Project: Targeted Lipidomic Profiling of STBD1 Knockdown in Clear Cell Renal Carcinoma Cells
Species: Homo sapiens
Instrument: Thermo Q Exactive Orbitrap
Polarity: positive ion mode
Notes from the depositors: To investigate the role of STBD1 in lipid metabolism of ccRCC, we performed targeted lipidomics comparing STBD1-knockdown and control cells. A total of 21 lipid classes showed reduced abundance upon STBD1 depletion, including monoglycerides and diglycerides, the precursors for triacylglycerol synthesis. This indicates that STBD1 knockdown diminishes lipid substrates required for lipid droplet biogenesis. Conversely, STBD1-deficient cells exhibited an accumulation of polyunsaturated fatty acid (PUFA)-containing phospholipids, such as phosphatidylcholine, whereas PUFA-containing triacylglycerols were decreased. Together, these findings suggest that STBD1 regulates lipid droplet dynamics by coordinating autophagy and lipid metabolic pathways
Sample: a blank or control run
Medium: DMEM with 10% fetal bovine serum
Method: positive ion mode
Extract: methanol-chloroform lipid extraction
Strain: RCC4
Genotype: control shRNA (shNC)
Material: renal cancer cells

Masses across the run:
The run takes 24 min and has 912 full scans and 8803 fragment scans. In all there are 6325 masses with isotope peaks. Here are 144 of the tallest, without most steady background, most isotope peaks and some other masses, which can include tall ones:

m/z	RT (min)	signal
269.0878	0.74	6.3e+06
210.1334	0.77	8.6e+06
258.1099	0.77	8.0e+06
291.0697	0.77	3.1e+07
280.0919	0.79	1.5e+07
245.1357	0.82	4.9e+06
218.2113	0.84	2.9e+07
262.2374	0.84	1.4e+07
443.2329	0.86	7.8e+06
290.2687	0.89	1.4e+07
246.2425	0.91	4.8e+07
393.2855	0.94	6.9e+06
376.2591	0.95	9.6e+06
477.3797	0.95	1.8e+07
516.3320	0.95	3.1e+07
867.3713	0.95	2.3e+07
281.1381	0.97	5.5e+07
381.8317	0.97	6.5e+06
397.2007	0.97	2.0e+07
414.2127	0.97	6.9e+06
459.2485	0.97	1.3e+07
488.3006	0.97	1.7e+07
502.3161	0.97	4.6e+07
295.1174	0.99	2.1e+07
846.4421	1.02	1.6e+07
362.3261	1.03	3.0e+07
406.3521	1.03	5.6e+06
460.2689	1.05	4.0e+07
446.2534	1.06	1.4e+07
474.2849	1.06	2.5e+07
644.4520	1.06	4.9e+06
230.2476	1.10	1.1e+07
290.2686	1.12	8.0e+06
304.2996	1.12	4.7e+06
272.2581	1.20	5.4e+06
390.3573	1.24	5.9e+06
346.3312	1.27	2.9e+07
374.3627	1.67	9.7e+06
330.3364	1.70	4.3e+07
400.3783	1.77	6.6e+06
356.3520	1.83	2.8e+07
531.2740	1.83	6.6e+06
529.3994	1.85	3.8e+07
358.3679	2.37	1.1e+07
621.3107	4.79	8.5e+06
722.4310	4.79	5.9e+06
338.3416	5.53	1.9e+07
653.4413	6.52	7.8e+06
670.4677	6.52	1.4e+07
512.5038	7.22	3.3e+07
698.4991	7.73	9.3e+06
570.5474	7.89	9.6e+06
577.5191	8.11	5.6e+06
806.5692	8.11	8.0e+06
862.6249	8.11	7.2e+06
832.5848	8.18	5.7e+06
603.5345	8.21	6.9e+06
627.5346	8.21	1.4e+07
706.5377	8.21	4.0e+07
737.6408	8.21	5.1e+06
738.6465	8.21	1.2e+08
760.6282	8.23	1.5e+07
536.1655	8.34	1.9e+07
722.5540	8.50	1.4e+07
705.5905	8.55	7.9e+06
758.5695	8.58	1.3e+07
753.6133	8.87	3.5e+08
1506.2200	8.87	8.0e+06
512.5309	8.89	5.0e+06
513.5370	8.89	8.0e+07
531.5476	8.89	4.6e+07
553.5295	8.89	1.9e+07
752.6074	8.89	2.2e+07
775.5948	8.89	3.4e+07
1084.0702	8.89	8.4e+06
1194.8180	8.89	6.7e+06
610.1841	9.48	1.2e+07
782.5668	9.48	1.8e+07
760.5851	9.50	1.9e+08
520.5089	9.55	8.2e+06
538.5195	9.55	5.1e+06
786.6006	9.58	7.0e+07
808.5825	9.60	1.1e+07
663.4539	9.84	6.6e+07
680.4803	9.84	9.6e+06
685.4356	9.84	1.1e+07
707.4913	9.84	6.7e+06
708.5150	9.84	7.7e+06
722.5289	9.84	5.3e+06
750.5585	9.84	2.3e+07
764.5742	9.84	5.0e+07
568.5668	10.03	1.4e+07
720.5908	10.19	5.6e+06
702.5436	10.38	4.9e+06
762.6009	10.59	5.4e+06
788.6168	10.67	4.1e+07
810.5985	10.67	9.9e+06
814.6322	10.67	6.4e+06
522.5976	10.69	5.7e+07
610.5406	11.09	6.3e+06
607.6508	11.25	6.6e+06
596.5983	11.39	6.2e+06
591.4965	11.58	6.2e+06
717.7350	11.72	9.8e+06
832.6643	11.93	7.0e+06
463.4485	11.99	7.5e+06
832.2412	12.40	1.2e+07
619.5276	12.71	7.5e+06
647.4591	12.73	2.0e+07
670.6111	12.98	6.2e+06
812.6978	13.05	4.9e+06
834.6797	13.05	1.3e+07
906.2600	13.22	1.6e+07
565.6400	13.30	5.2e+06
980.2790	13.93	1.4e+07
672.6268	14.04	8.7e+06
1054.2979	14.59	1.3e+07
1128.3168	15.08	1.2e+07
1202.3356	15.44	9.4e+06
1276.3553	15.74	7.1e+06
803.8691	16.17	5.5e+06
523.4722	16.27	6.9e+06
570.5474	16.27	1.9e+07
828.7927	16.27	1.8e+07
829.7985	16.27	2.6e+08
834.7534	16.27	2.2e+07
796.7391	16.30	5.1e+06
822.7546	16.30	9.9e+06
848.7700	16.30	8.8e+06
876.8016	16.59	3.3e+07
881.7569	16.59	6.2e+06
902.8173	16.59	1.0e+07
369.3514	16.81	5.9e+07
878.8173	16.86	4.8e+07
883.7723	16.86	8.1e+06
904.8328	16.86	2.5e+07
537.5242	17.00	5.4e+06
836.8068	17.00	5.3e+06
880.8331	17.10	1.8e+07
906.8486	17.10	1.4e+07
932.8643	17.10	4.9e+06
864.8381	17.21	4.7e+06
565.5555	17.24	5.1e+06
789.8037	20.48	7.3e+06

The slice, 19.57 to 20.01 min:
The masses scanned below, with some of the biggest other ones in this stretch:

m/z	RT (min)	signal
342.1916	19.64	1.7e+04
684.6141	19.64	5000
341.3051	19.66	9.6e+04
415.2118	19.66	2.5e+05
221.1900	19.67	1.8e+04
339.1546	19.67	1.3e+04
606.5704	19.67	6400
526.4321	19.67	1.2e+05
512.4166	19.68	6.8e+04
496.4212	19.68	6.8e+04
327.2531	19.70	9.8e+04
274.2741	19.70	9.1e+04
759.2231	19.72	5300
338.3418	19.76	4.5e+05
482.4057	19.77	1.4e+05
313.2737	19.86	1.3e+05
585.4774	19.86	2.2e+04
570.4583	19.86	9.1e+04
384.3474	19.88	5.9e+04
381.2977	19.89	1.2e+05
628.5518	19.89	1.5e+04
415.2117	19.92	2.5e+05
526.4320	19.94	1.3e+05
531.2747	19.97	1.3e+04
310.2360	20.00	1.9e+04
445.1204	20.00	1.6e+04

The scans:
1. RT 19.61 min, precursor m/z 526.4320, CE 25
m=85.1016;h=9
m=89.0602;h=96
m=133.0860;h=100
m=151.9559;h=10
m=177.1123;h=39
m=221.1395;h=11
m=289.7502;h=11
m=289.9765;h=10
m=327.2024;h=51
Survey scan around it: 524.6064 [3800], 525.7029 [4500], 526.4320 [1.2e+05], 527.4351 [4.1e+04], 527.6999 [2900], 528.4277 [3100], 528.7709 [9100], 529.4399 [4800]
C27H60NO8+; most likely C27H56O8 as [M+NH4]+. No structure assigned. Confidence 0.98. Likely class: Organooxygen compounds.
Peaks: 85.1016 = C6H13+ | 327.2024 = C14H31O8+
Candidates for C27H56O8 [M+NH4]+, with the chance of each: 19% CCCCCCCCCCCCCOCCOCCOCCOCCOCCOCCOCCO | 10% CCCCCCCCCCCC(C)OCCOCCOCCOCCOCCOCCOCCO (in silico) | 71% something else

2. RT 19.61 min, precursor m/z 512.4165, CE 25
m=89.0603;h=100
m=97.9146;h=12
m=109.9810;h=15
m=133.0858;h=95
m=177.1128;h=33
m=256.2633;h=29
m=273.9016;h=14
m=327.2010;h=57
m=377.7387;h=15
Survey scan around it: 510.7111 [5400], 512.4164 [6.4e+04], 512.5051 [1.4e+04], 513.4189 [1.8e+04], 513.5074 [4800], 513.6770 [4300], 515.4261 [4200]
[M+NH4]+ of C26H54O8; a weak lead is Dodecylheptaglycol, CCCCCCCCCCCCOCCOCCOCCOCCOCCOCCOCCO or something close to it. Confidence 0.68. Likely class: Organooxygen compounds. A better scan would help confirm this.
Peaks: 89.0603 = C4H9O2+ | 133.0858 = C6H13O3+ | 177.1128 = C8H17O4+

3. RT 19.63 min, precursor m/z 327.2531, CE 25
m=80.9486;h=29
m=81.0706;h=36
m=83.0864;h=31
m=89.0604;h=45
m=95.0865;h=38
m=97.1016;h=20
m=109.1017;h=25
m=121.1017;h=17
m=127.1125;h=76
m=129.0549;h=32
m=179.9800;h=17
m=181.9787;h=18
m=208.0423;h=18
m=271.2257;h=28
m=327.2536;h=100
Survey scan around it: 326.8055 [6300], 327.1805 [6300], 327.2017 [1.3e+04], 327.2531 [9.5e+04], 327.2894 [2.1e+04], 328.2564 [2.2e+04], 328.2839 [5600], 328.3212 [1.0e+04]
The ion is C19H35O4+. Confidence 1.00.
Peaks: 81.0706 = C6H9+ | 83.0864 = C6H11+ | 95.0865 = C7H11+ | 97.1016 = C7H13+ | 109.1017 = C8H13+ | 121.1017 = C9H13+ | 127.1125 = C8H15O+ | 129.0549 = C6H9O3+ | 327.2536 = C19H35O4+ (precursor)

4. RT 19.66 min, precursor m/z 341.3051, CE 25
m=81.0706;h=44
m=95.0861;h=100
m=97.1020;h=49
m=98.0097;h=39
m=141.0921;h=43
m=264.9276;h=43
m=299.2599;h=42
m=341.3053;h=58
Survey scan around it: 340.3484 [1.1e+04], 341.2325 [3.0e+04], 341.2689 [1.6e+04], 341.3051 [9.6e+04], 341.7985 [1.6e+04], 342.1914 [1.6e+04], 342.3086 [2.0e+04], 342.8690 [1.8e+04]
The ion is C21H41O3+. Confidence 0.92.
Peaks: 81.0706 = C6H9+ | 95.0861 = C7H11+ | 97.1020 = C7H13+ | 141.0921 = C8H13O2+ | 299.2599 = C18H35O3+ | 341.3053 = C21H41O3+ (precursor)

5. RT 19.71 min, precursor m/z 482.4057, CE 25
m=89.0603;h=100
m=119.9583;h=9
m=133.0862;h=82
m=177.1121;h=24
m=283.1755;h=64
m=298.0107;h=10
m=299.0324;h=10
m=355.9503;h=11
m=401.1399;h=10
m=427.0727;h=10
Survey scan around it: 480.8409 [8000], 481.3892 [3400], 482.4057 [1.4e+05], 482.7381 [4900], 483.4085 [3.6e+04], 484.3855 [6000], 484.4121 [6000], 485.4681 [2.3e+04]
C25H56NO7+; most likely C25H52O7 as [M+NH4]+. No structure assigned. Confidence 0.91. Likely class: Organooxygen compounds.
Peaks: 283.1755 = C12H27O7+
Candidates for C25H52O7 [M+NH4]+, with the chance of each: 28% CCCCCCCCCCCCCOCCOCCOCCOCCOCCOCCO | 6% CCCCCCCCCCCC(C)OCCOCCOCCOCCOCCOCCO (in silico) | 66% something else

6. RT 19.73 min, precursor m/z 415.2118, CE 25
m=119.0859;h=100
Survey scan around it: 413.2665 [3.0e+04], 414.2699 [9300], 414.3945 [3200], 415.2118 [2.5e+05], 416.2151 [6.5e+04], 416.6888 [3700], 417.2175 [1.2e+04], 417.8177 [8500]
Best ion formula, uncertain: C24H31O6+. Confidence 0.70.
Peaks: 119.0859 = C9H11+
Candidates for C24H30O6 [M+H]+, with the chance of each: 11% Dimethyldibenzylidene sorbitol, Cc1ccc(C2OC3COC(c4ccc(C)c(C)c4)OC3C(C(O)CO)O2)cc1C | 7% CCc1ccc(C2OC3COC(c4ccc(CC)cc4)OC3C(C(O)CO)O2)cc1 | 82% something else

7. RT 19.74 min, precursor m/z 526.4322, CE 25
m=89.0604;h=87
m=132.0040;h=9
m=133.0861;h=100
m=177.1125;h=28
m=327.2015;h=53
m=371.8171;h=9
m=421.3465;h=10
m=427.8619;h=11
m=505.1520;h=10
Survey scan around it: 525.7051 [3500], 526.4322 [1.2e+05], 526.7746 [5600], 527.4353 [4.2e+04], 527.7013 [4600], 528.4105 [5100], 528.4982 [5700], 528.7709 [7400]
C27H60NO8+; most likely C27H56O8 as [M+NH4]+. No structure assigned. Confidence 0.97. Likely class: Organooxygen compounds.
Candidates for C27H56O8 [M+NH4]+, with the chance of each: 19% CCCCCCCCCCCCCOCCOCCOCCOCCOCCOCCOCCO | 10% CCCCCCCCCCCC(C)OCCOCCOCCOCCOCCOCCOCCO (in silico) | 71% something else

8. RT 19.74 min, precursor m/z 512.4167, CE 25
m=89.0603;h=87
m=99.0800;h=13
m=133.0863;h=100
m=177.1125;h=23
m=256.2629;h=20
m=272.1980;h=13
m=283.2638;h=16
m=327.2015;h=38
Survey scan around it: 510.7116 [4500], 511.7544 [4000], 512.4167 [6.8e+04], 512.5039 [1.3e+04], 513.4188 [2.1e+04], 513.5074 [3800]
C26H58NO8+; most likely C26H54O8 as [M+NH4]+. No structure assigned. Confidence 0.94. Likely class: Organooxygen compounds.
Peaks: 89.0603 = C4H9O2+ | 99.0800 = C6H11O+ | 133.0863 = C6H13O3+ | 177.1125 = C8H17O4+

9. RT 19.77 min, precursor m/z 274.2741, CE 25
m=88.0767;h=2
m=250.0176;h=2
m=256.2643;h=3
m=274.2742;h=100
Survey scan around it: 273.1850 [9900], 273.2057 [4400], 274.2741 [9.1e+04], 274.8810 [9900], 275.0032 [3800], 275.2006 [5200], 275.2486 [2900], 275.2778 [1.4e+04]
The ion is C16H36NO2+. Confidence 1.00.
Peaks: 88.0767 = C4H10NO+ | 256.2643 = C16H34NO+ | 274.2742 = C16H36NO2+ (precursor)

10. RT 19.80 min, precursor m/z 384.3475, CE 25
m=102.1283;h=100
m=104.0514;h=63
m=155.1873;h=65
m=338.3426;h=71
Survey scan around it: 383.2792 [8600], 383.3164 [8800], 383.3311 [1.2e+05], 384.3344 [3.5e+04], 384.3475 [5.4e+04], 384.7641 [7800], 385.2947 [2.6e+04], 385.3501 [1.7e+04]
The ion is C23H46NO3+. Confidence 0.97.
Peaks: 102.1283 = C6H16N+ | 338.3426 = C22H44NO+

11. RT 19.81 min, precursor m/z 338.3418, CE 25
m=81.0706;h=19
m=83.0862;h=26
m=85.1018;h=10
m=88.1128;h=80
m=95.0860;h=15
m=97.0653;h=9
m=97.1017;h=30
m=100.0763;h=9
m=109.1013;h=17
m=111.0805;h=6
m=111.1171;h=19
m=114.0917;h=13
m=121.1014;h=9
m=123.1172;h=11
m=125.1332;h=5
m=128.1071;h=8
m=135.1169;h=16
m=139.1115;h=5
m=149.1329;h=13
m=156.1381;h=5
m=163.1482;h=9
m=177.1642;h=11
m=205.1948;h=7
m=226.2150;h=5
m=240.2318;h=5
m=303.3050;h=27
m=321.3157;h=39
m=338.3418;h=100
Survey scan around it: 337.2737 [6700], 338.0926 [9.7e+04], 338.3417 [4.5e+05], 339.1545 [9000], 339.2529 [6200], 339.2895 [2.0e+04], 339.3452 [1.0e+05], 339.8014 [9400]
The ion is C22H44NO+. Confidence 1.00. Likely class: Fatty Acyls.
Peaks: 81.0706 = C6H9+ | 83.0862 = C6H11+ | 85.1018 = C6H13+ | 88.1128 = C5H14N+ | 95.0860 = C7H11+ | 97.0653 = C6H9O+ | 97.1017 = C7H13+ | 100.0763 = C5H10NO+ | 109.1013 = C8H13+ | 111.0805 = C7H11O+ | 111.1171 = C8H15+ | 114.0917 = C6H12NO+ | 121.1014 = C9H13+ | 123.1172 = C9H15+ | 125.1332 = C9H17+ | 128.1071 = C7H14NO+ | 135.1169 = C10H15+ | 139.1115 = C9H15O+ | 149.1329 = C11H17+ | 156.1381 = C9H18NO+ | 163.1482 = C12H19+ | 177.1642 = C13H21+ | 321.3157 = C22H41O+ | 338.3418 = C22H44NO+ (precursor)

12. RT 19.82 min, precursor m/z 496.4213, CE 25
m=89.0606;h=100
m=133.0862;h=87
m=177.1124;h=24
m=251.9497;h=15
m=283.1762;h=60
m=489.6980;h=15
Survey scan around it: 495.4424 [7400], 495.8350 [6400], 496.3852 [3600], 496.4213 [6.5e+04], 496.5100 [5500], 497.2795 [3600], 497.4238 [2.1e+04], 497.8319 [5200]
C26H58NO7+; most likely C26H54O7 as [M+NH4]+. No structure assigned. Confidence 0.91. Likely class: Organooxygen compounds.
Peaks: 283.1762 = C12H27O7+

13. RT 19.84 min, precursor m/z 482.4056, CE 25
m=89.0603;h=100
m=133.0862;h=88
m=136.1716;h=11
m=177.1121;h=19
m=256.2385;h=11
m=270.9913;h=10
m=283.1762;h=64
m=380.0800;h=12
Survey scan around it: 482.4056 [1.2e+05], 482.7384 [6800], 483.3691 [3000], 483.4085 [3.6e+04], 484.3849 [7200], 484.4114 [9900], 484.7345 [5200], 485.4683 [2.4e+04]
C25H56NO7+; most likely C25H52O7 as [M+NH4]+. No structure assigned. Confidence 0.92. Likely class: Organooxygen compounds.
Peaks: 283.1762 = C12H27O7+
Candidates for C25H52O7 [M+NH4]+, with the chance of each: 28% CCCCCCCCCCCCCOCCOCCOCCOCCOCCOCCO | 6% CCCCCCCCCCCC(C)OCCOCCOCCOCCOCCOCCO (in silico) | 66% something else

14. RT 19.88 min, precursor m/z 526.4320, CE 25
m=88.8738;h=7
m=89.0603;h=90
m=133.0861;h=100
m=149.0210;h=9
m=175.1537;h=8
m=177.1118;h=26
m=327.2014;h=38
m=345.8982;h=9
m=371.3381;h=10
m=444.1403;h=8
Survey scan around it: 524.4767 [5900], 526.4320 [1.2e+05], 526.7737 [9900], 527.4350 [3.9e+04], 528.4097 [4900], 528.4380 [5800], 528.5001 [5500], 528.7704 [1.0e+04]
C27H60NO8+; most likely C27H56O8 as [M+NH4]+. No structure assigned. Confidence 0.96. Likely class: Organooxygen compounds.
Candidates for C27H56O8 [M+NH4]+, with the chance of each: 19% CCCCCCCCCCCCCOCCOCCOCCOCCOCCOCCOCCO | 10% CCCCCCCCCCCC(C)OCCOCCOCCOCCOCCOCCOCCO (in silico) | 71% something else

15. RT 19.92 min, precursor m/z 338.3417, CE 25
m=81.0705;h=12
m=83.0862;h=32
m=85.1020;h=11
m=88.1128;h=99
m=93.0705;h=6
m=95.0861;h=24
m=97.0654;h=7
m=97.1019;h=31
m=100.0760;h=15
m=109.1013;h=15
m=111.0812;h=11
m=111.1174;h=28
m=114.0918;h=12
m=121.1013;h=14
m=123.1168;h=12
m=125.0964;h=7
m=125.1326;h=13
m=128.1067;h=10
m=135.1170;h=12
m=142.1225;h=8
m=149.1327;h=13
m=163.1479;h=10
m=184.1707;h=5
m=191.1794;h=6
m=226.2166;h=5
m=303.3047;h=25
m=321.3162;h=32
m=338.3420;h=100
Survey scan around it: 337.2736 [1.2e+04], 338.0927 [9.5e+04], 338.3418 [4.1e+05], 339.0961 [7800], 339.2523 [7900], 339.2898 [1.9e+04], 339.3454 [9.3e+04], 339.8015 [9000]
The ion is C22H44NO+. Confidence 1.00. Likely class: Fatty Acyls.
Peaks: 81.0705 = C6H9+ | 83.0862 = C6H11+ | 85.1020 = C6H13+ | 88.1128 = C5H14N+ | 93.0705 = C7H9+ | 95.0861 = C7H11+ | 97.0654 = C6H9O+ | 97.1019 = C7H13+ | 100.0760 = C5H10NO+ | 109.1013 = C8H13+ | 111.0812 = C7H11O+ | 111.1174 = C8H15+ | 114.0918 = C6H12NO+ | 121.1013 = C9H13+ | 123.1168 = C9H15+ | 125.0964 = C8H13O+ | 125.1326 = C9H17+ | 128.1067 = C7H14NO+ | 135.1170 = C10H15+ | 142.1225 = C8H16NO+ | 149.1327 = C11H17+ | 184.1707 = C11H22NO+ | 321.3162 = C22H41O+ | 338.3420 = C22H44NO+ (precursor)

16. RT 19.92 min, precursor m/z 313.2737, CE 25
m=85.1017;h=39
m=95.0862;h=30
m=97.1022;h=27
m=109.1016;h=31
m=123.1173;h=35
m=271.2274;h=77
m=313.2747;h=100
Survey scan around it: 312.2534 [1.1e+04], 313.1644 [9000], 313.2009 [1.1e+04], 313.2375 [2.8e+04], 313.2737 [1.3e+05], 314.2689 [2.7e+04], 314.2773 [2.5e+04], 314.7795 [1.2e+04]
The ion is C19H37O3+. Confidence 1.00. Likely class: Glycerolipids.
Peaks: 85.1017 = C6H13+ | 95.0862 = C7H11+ | 97.1022 = C7H13+ | 109.1016 = C8H13+ | 123.1173 = C9H15+ | 271.2274 = C16H31O3+ | 313.2747 = C19H37O3+ (precursor)

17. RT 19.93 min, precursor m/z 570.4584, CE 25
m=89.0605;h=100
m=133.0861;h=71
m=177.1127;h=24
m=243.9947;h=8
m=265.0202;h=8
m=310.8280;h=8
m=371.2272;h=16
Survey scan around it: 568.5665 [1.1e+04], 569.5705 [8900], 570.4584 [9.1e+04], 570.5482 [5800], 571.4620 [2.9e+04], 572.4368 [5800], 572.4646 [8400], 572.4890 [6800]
C29H64NO9+; most likely C29H60O9 as [M+NH4]+. No structure assigned. Confidence 0.95. Likely class: Organooxygen compounds.
Peaks: 89.0605 = C4H9O2+ | 133.0861 = C6H13O3+ | 177.1127 = C8H17O4+
Candidates for C29H60O9 [M+NH4]+, with the chance of each: 26% CCCCCCCCCCCC(C)OCCOCCOCCOCCOCCOCCOCCOCCO | 14% CCCCCCCCCCCCCOCCOCCOCCOCCOCCOCCOCCOCCO | 4% CCCCCCCCCCC(CC)OCCOCCOCCOCCOCCOCCOCCOCCO (in silico) | 3% CCCCCCC(CCCCCC)OCCOCCOCCOCCOCCOCCOCCOCCO (in silico) | 53% something else

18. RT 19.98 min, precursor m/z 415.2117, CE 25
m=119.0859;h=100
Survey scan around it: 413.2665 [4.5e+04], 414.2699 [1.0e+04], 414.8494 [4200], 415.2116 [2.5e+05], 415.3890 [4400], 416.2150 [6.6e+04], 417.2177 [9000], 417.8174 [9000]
The ion is C24H31O6+. Confidence 0.92.
Peaks: 119.0859 = C9H11+

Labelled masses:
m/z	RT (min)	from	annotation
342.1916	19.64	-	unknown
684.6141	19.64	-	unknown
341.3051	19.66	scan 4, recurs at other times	C21H41O3+ (perhaps background, or a peak's tail)
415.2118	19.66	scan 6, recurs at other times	tentatively C24H31O6+ (perhaps background, or a peak's tail)
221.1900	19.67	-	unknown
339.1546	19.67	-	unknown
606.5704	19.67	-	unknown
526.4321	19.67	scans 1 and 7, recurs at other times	probably C27H56O8 [M+NH4]+ (perhaps background, or a peak's tail)
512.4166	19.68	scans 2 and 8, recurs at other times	tentatively Dodecylheptaglycol or an isomer, C26H54O8 [M+NH4]+, usually a lab contaminant (perhaps background, or a peak's tail)
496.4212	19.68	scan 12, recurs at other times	probably C26H54O7 [M+NH4]+ (perhaps background, or a peak's tail)
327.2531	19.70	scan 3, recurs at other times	C19H35O4+ (perhaps background, or a peak's tail)
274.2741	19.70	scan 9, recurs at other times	C16H36NO2+ (perhaps background, or a peak's tail)
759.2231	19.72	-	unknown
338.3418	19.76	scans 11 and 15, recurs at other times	C22H44NO+ (perhaps background, or a peak's tail)
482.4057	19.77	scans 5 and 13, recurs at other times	probably C25H52O7 [M+NH4]+ (perhaps background, or a peak's tail)
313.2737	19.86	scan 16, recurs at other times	C19H37O3+ (perhaps background, or a peak's tail)
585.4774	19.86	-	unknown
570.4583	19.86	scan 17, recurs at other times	probably C29H60O9 [M+NH4]+ (perhaps background, or a peak's tail)
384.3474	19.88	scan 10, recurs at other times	C23H46NO3+ (perhaps background, or a peak's tail)
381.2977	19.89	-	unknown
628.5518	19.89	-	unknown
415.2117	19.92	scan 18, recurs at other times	C24H31O6+ (perhaps background, or a peak's tail)
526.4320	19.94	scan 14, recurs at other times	probably C27H56O8 [M+NH4]+ (perhaps background, or a peak's tail)
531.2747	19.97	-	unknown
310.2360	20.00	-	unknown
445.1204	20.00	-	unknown